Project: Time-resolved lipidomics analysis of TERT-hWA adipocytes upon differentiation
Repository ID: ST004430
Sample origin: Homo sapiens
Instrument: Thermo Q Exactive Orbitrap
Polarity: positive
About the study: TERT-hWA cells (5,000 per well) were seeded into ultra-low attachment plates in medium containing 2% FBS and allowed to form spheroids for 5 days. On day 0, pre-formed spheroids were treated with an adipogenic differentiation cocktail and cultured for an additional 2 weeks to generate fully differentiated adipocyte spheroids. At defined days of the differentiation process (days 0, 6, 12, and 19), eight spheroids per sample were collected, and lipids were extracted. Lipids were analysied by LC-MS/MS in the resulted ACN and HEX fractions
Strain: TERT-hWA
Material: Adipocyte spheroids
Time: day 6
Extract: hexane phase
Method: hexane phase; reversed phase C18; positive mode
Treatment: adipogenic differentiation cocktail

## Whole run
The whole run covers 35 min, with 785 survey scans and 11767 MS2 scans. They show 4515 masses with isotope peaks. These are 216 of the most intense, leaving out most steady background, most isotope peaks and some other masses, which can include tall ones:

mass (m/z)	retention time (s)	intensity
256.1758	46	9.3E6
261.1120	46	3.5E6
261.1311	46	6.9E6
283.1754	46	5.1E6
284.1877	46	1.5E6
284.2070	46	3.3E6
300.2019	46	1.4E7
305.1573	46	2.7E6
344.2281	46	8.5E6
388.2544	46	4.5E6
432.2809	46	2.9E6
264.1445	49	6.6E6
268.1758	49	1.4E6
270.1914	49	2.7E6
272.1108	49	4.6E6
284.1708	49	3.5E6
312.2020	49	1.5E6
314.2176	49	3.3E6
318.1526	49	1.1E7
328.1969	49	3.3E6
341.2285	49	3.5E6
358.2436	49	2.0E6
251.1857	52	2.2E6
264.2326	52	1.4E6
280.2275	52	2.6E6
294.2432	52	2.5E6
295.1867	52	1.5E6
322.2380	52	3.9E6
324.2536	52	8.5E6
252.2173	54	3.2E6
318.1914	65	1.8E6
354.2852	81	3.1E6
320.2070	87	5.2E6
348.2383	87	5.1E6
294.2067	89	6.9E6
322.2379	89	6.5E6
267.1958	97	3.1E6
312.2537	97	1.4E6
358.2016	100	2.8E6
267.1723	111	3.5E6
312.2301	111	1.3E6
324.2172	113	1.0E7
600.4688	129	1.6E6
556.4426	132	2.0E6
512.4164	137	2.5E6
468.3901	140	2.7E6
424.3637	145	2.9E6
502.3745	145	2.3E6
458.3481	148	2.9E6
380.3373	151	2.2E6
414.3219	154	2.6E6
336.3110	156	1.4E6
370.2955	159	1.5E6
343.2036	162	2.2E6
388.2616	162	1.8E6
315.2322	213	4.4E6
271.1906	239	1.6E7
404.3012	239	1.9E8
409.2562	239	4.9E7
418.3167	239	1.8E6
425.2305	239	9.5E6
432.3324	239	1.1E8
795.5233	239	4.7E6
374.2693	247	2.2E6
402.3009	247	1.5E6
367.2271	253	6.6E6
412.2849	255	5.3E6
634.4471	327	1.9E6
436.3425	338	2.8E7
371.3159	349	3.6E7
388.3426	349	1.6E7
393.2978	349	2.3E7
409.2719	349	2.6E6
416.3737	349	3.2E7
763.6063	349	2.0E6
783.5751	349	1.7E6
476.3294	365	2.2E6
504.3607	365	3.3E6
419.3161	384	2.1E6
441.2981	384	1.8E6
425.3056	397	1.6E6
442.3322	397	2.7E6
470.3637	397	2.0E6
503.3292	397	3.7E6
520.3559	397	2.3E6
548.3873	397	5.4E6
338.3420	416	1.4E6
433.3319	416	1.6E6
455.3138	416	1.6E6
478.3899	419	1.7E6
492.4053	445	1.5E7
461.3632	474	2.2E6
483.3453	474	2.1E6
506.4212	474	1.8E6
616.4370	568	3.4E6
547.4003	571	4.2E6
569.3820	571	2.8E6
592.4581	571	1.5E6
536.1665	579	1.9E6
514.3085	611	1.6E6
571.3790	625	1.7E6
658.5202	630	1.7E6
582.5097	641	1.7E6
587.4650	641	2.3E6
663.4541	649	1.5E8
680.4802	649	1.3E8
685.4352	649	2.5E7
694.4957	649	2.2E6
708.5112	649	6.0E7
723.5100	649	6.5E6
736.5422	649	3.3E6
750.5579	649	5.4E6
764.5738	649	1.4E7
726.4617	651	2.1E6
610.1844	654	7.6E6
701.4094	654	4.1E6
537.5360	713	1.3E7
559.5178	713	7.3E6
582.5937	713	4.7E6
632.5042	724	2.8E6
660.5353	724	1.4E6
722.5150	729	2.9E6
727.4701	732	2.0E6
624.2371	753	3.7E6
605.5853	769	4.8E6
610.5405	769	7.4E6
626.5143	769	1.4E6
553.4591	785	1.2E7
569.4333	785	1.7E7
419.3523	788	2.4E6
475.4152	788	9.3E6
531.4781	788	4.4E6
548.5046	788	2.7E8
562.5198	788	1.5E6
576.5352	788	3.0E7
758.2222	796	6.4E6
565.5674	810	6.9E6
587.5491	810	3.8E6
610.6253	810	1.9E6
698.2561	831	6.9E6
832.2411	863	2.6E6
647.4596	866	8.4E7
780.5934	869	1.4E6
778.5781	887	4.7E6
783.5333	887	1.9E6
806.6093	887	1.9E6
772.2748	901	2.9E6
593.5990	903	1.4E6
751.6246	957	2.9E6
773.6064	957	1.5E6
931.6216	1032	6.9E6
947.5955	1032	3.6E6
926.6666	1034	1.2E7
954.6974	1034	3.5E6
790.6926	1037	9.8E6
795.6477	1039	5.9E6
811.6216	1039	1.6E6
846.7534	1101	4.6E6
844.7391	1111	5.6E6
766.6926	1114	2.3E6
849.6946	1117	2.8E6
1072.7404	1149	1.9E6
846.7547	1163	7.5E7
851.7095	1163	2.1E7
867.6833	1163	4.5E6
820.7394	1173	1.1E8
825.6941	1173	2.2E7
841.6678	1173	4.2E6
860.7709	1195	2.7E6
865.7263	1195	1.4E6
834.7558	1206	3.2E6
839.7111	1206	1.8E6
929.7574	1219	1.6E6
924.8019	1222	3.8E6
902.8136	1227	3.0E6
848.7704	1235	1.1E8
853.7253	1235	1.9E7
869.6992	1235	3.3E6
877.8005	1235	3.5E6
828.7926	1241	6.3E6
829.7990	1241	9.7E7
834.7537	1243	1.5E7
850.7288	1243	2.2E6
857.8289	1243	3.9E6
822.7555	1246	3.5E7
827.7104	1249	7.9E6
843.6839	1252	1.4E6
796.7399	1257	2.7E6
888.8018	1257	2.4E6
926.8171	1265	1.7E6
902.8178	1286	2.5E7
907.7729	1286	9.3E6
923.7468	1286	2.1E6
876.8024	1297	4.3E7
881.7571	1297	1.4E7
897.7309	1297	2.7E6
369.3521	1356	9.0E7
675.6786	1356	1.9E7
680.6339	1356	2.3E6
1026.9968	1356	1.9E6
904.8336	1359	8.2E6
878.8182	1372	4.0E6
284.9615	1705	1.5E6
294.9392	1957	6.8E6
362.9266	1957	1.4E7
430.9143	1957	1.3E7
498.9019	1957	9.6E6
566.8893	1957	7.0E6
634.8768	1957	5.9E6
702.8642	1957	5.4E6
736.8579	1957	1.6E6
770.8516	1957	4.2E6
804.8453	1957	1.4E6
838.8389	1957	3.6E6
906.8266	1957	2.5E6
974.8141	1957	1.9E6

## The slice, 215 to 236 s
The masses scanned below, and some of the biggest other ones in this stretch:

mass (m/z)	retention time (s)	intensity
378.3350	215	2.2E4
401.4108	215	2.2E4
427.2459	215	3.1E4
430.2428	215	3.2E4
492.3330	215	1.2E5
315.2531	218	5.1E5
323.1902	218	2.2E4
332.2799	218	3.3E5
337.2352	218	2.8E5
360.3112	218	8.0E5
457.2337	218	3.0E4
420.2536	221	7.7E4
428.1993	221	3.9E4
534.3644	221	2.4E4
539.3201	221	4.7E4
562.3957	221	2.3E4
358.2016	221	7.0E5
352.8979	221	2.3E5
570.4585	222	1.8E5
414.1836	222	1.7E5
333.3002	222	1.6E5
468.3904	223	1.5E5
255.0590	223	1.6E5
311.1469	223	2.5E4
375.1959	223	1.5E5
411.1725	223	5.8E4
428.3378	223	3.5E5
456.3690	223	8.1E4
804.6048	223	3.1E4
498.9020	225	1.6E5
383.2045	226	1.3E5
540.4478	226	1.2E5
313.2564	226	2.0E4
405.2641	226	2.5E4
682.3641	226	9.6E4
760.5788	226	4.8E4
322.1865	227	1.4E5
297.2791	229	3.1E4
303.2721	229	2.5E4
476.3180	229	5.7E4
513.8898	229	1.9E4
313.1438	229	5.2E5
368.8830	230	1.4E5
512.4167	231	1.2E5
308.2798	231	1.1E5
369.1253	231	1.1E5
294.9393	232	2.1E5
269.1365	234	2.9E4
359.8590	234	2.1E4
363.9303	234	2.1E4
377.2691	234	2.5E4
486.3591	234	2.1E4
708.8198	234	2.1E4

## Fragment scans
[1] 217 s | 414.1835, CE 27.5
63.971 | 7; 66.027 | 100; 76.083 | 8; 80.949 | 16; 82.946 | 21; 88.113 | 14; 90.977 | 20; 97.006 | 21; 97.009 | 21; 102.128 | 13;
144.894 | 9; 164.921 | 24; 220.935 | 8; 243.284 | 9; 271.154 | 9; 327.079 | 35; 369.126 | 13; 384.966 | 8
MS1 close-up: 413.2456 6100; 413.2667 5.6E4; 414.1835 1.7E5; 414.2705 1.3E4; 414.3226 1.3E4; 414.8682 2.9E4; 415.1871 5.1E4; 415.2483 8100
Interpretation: Precursor loses C2H7N to 369.126. Fragments with one fitting formula: 102.128 C6H16N+, 88.113 C5H14N+. No formula scored well. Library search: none.

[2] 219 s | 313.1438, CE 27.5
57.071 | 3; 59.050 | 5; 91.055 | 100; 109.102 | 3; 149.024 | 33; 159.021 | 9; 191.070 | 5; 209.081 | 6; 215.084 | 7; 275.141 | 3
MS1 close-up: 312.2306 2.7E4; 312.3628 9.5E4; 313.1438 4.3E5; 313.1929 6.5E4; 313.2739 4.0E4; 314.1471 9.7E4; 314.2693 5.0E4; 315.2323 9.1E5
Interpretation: Likely Benzyl butyl phthalate, CCCCOC(=O)c1ccccc1C(=O)OCc1ccccc1 or a close isomer (C19H20O4, [M+H]+). Class: Benzene and substituted derivatives.
Peak formulas, by exact mass:
- 209.081 = C11H13O4+ (loss of C8H8)
- 191.070 = C11H11O3+ (loss of C8H10O)
- 149.024 = C8H5O3+ (loss of C11H16O)
- 91.055 = C7H7+
- 59.050 = C3H7O+

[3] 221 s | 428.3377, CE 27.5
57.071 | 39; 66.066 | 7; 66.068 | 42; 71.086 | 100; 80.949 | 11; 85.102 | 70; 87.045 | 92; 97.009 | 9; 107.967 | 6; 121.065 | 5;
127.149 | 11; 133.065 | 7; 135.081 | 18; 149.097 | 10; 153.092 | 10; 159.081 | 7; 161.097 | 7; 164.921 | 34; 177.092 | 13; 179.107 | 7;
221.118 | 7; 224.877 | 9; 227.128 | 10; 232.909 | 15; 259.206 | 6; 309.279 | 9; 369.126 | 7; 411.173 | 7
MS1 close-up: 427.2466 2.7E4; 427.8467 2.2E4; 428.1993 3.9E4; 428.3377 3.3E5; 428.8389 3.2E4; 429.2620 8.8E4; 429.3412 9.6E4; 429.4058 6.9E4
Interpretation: Ion C24H46NO5+, likely [M+NH4]+ of C24H42O5; structure open.
Peak formulas, by exact mass:
- 309.279 = C20H37O2+ (loss of C4H9NO3)
- 227.128 = C12H19O4+
- 221.118 = C13H17O3+
- 179.107 = C11H15O2+
- 177.092 = C11H13O2+
- 161.097 = C11H13O+
- 159.081 = C11H11O+
- 153.092 = C9H13O2+
- 149.097 = C10H13O+
- 135.081 = C9H11O+
- 133.065 = C9H9O+
- 127.149 = C9H19+
- 121.065 = C8H9O+
- 87.045 = C4H7O2+
- 85.102 = C6H13+
- 71.086 = C5H11+
- 57.071 = C4H9+

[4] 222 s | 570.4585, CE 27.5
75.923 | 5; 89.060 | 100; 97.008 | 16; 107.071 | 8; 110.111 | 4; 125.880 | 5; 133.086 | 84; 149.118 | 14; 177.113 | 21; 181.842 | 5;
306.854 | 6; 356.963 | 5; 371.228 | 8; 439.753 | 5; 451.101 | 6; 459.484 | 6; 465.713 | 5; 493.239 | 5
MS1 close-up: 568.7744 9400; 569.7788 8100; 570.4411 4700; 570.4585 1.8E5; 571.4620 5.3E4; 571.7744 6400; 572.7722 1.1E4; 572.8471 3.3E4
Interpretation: Ion C29H64NO9+, likely [M+NH4]+ of C29H60O9; structure open.
Candidates for C29H60O9 [M+NH4]+, with the chance of each:
- CCCCCCCCCCCCCOCCOCCOCCOCCOCCOCCOCCOCCO (0.18)
- CCCCCCCCCCCC(C)OCCOCCOCCOCCOCCOCCOCCOCCO (0.10)
- CCCCCCCCCCOCCOCCOCCOCCOCCOCCOCCOCCOC(C)C (0.05)
- CC(C)CCCCCCCCCCOCCOCCOCCOCCOCCOCCOCCOCCO (0.03)
- other (0.64)
Peak formulas, by exact mass:
- 371.228 = C16H35O9+ (loss of C13H29N)
- 177.113 = C8H17O4+
- 149.118 = C7H17O3+
- 133.086 = C6H13O3+
- 107.071 = C4H11O3+
- 89.060 = C4H9O2+

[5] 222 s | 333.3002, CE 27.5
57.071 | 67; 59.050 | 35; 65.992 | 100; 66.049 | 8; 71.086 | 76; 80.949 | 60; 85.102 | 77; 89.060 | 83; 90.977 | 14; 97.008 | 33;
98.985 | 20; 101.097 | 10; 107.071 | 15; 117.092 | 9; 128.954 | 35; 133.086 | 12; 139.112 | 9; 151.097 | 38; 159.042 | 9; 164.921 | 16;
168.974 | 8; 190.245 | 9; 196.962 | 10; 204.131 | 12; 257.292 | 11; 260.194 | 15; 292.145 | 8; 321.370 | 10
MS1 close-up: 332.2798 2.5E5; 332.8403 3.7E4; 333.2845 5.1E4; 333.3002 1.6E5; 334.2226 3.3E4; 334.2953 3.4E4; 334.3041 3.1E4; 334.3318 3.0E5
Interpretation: Ion formula probably C19H41O4+.
Peak formulas, by exact mass:
- 151.097 = C6H15O4+ (loss of C13H26)
- 139.112 = C9H15O+
- 117.092 = C6H13O2+
- 107.071 = C4H11O3+
- 101.097 = C6H13O+
- 85.102 = C6H13+
- 71.086 = C5H11+
- 59.050 = C3H7O+
- 57.071 = C4H9+

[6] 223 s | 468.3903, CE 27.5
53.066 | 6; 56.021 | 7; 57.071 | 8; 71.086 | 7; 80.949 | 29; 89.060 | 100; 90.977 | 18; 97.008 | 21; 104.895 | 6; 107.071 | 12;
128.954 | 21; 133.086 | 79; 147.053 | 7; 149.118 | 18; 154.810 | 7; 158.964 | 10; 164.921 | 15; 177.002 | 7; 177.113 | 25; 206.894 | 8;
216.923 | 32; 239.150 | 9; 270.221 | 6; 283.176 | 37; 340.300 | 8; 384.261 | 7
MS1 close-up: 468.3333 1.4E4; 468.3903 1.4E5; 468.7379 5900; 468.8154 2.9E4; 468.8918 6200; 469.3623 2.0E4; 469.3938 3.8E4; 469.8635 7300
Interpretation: Ion C24H54NO7+, likely [M+NH4]+ of C24H50O7; structure open. Class: Organooxygen compounds.
Candidates for C24H50O7 [M+NH4]+, with the chance of each:
- Hexaethylene glycol monododecyl ether, CCCCCCCCCCCCOCCOCCOCCOCCOCCOCCO (0.20)
- other (0.80)
Peak formulas, by exact mass:
- 283.176 = C12H27O7+ (loss of C12H27N)
- 239.150 = C10H23O6+
- 149.118 = C7H17O3+
- 107.071 = C4H11O3+
- 71.086 = C5H11+
- 57.071 = C4H9+

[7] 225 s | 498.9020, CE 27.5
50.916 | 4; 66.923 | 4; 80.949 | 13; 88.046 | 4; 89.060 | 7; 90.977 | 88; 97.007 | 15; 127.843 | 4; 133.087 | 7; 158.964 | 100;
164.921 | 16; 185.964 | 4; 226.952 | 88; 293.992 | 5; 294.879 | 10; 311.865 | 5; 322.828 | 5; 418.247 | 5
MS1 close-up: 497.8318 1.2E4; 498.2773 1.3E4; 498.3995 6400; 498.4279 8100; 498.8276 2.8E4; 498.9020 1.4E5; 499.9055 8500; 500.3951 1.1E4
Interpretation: Likely salt cluster ion.

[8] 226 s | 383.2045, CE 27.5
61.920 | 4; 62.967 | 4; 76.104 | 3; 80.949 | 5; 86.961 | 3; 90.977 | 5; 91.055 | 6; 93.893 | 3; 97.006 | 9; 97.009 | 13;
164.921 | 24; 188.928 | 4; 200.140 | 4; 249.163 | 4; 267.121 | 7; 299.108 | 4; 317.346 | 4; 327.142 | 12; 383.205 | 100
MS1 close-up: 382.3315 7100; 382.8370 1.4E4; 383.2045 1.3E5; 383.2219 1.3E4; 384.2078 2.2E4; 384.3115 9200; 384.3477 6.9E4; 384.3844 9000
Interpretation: Ion formula probably C18H32NaO7+.

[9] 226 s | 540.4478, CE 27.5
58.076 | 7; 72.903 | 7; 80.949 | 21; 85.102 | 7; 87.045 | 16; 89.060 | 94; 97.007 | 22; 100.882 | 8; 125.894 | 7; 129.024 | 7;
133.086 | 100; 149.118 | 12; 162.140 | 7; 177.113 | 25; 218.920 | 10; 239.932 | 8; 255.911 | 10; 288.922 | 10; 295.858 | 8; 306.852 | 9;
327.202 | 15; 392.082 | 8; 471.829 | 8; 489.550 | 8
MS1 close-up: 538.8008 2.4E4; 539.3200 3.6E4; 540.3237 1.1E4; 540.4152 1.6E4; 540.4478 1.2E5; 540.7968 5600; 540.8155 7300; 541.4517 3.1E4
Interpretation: Ion formula probably C28H62NO8+.
Candidates for C28H58O8 [M+NH4]+, with the chance of each:
- CCCCCCCCCCCCCCOCCOCCOCCOCCOCCOCCOCCO (0.29)
- other (0.71)
Peak formulas, by exact mass:
- 327.202 = C14H31O8+
- 149.118 = C7H17O3+
- 87.045 = C4H7O2+
- 85.102 = C6H13+

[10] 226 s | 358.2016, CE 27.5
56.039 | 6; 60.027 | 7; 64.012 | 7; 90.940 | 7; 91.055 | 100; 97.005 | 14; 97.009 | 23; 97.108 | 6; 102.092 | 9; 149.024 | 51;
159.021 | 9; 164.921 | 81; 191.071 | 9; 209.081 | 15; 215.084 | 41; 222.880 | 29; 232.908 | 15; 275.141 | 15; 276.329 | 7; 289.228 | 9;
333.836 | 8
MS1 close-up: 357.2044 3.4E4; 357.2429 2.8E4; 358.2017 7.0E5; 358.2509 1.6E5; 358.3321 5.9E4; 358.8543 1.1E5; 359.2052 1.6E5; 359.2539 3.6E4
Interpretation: Ion formula probably C21H28NO4+. The call may need more than this one scan.

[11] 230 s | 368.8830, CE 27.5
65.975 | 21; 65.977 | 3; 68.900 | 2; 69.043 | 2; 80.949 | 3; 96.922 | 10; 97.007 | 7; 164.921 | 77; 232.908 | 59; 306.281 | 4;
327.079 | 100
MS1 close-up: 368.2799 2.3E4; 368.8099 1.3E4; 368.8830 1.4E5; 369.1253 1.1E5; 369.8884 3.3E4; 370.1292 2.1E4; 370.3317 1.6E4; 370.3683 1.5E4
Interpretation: Likely inorganic or metal-containing ion. The spectrum may be mixed.

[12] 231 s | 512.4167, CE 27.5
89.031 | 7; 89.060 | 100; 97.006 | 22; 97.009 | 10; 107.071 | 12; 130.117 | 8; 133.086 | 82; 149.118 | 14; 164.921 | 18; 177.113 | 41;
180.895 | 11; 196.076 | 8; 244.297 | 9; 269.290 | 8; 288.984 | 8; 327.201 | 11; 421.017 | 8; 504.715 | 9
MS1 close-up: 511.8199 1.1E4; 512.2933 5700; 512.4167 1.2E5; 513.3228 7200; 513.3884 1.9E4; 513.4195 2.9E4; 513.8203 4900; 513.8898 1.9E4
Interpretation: Ion C26H58NO8+, likely [M+NH4]+ of C26H54O8; structure open.
Peak formulas, by exact mass:
- 327.201 = C14H31O8+ (loss of C12H27N)
- 177.113 = C8H17O4+
- 149.118 = C7H17O3+
- 133.086 = C6H13O3+
- 107.071 = C4H11O3+
- 89.060 = C4H9O2+

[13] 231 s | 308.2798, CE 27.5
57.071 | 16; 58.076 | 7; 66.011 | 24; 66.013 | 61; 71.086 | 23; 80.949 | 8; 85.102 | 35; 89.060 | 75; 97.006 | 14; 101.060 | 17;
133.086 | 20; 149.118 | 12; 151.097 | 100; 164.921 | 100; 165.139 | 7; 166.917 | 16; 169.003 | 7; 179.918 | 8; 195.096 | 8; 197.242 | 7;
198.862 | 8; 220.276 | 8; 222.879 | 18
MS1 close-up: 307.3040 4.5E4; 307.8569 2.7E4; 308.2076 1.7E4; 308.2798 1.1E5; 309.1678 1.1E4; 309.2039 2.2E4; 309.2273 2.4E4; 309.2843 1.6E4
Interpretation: Ion C16H38NO4+, likely [M+NH4]+ of C16H34O4; structure open.
Candidates for C16H34O4 [M+NH4]+, with the chance of each:
- 2-[2-(2-decoxyethoxy)ethoxy]ethanol, CCCCCCCCCCOCCOCCOCCO (0.21)
- 2-[2-(2-decan-2-yloxyethoxy)ethoxy]ethanol, CCCCCCCCC(C)OCCOCCOCCO (0.16)
- 2-[2-[2-(3-methylnonoxy)ethoxy]ethoxy]ethanol, CCCCCCC(C)CCOCCOCCOCCO (0.03)
- 2-[2-(2-decan-3-yloxyethoxy)ethoxy]ethanol, CCCCCCCC(CC)OCCOCCOCCO (0.03)
- other (0.57)
Peak formulas, by exact mass:
- 151.097 = C6H15O4+ (loss of C10H23N)
- 149.118 = C7H17O3+ (loss of C9H21NO)
- 101.060 = C5H9O2+
- 85.102 = C6H13+
- 71.086 = C5H11+
- 57.071 = C4H9+

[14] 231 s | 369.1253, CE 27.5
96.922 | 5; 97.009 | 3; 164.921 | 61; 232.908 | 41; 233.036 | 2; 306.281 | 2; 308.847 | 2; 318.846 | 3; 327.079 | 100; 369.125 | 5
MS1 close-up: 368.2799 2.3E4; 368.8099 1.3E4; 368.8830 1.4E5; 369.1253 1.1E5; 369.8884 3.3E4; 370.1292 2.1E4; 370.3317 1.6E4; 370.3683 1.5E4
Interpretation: Ion formula probably C21H22O4P+. The call may need more than this one scan. Much of the strong signal is not assigned to this ion. The spectrum may be mixed.

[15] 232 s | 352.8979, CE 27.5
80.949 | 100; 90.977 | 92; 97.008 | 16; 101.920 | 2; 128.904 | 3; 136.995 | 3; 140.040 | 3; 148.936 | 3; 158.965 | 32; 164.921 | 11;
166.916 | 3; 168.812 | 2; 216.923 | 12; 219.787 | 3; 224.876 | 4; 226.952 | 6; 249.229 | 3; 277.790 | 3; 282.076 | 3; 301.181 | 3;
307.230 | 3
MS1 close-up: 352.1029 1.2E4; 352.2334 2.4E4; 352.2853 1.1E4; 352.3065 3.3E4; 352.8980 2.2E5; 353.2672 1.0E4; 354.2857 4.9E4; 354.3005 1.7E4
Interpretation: Likely inorganic or metal-containing ion.

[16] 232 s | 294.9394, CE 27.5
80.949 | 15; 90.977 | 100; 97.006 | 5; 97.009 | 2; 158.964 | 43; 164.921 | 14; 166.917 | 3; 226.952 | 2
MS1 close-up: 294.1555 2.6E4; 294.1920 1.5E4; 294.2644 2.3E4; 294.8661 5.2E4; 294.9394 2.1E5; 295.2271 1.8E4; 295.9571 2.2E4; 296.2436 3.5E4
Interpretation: Likely salt cluster ion.

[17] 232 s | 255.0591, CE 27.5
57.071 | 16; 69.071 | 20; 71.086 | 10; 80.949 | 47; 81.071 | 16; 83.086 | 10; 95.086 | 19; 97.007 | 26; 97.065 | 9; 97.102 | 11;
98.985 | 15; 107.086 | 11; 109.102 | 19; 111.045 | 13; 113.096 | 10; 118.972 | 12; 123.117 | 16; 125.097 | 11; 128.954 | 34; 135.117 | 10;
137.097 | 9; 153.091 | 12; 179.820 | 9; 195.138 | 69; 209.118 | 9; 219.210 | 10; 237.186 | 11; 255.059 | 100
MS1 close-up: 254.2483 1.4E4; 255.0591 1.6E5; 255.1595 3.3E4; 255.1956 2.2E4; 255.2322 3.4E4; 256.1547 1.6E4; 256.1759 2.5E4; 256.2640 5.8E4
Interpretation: No formula scored well. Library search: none.

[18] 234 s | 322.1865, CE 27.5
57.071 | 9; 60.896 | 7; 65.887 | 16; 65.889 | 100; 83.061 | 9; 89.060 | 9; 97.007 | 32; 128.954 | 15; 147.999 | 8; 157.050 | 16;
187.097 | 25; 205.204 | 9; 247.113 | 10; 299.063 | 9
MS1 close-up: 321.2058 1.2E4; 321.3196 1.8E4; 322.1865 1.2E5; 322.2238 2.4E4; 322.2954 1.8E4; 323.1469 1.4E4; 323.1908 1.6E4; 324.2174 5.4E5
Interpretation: Fragments with one fitting formula: 89.060 C4H9O2+. No formula scored well. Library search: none.

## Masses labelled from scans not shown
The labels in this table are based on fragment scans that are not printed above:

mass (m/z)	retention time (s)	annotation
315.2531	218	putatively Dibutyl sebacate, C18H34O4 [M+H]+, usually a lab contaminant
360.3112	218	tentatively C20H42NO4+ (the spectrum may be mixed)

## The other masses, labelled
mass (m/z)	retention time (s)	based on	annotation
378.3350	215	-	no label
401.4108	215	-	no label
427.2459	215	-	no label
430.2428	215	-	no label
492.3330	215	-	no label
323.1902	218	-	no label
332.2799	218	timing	probably [M+NH4]+ of the molecule that gives 315.2531 (putatively Dibutyl sebacate), usually a lab contaminant
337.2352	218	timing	probably [M+Na]+ of the molecule that gives 315.2531 (putatively Dibutyl sebacate), usually a lab contaminant
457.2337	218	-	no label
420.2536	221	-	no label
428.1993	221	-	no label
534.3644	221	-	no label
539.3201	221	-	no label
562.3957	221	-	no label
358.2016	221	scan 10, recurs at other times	tentatively C21H28NO4+ (perhaps background, or a peak's tail)
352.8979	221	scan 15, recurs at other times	probably an inorganic or metal-containing ion (perhaps background, or a peak's tail)
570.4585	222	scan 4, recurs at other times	probably C29H60O9 [M+NH4]+ (perhaps background, or a peak's tail)
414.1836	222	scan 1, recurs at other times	no label (perhaps background, or a peak's tail)
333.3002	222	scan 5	tentatively C19H41O4+
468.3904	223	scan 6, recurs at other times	probably C24H50O7 [M+NH4]+ (perhaps background, or a peak's tail)
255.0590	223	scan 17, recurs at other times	no label (perhaps background, or a peak's tail)
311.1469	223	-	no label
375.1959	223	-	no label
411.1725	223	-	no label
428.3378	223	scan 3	probably C24H42O5 [M+NH4]+, in a PEG-type series, so probably a contaminant
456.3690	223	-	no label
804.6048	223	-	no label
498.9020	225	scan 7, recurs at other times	probably a salt cluster ion (perhaps background, or a peak's tail)
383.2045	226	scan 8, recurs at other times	tentatively C18H32NaO7+ (perhaps background, or a peak's tail)
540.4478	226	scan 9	tentatively C28H62NO8+
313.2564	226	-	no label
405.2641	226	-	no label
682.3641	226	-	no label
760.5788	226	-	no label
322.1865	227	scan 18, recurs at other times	no label (perhaps background, or a peak's tail)
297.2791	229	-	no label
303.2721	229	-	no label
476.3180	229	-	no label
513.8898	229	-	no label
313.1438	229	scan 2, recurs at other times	likely Benzyl butyl phthalate or an isomer, C19H20O4 [M+H]+, usually a lab contaminant (perhaps background, or a peak's tail)
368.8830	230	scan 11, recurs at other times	probably an inorganic or metal-containing ion (perhaps background, or a peak's tail)
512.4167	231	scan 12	probably C26H54O8 [M+NH4]+
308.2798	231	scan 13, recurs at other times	probably C16H34O4 [M+NH4]+ (perhaps background, or a peak's tail)
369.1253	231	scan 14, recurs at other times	tentatively C21H22O4P+ (the spectrum may be mixed) (perhaps background, or a peak's tail)
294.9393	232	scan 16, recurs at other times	probably a salt cluster ion (perhaps background, or a peak's tail)
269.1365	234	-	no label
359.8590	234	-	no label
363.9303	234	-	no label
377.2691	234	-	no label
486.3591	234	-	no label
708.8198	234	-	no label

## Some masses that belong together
- At 218 s, 3 masses probably come from one molecule, putatively Dibutyl sebacate (C18H34O4), usually a lab contaminant: 315.2531 [M+H]+, 337.2352 [M+Na]+ and 332.2799 [M+NH4]+.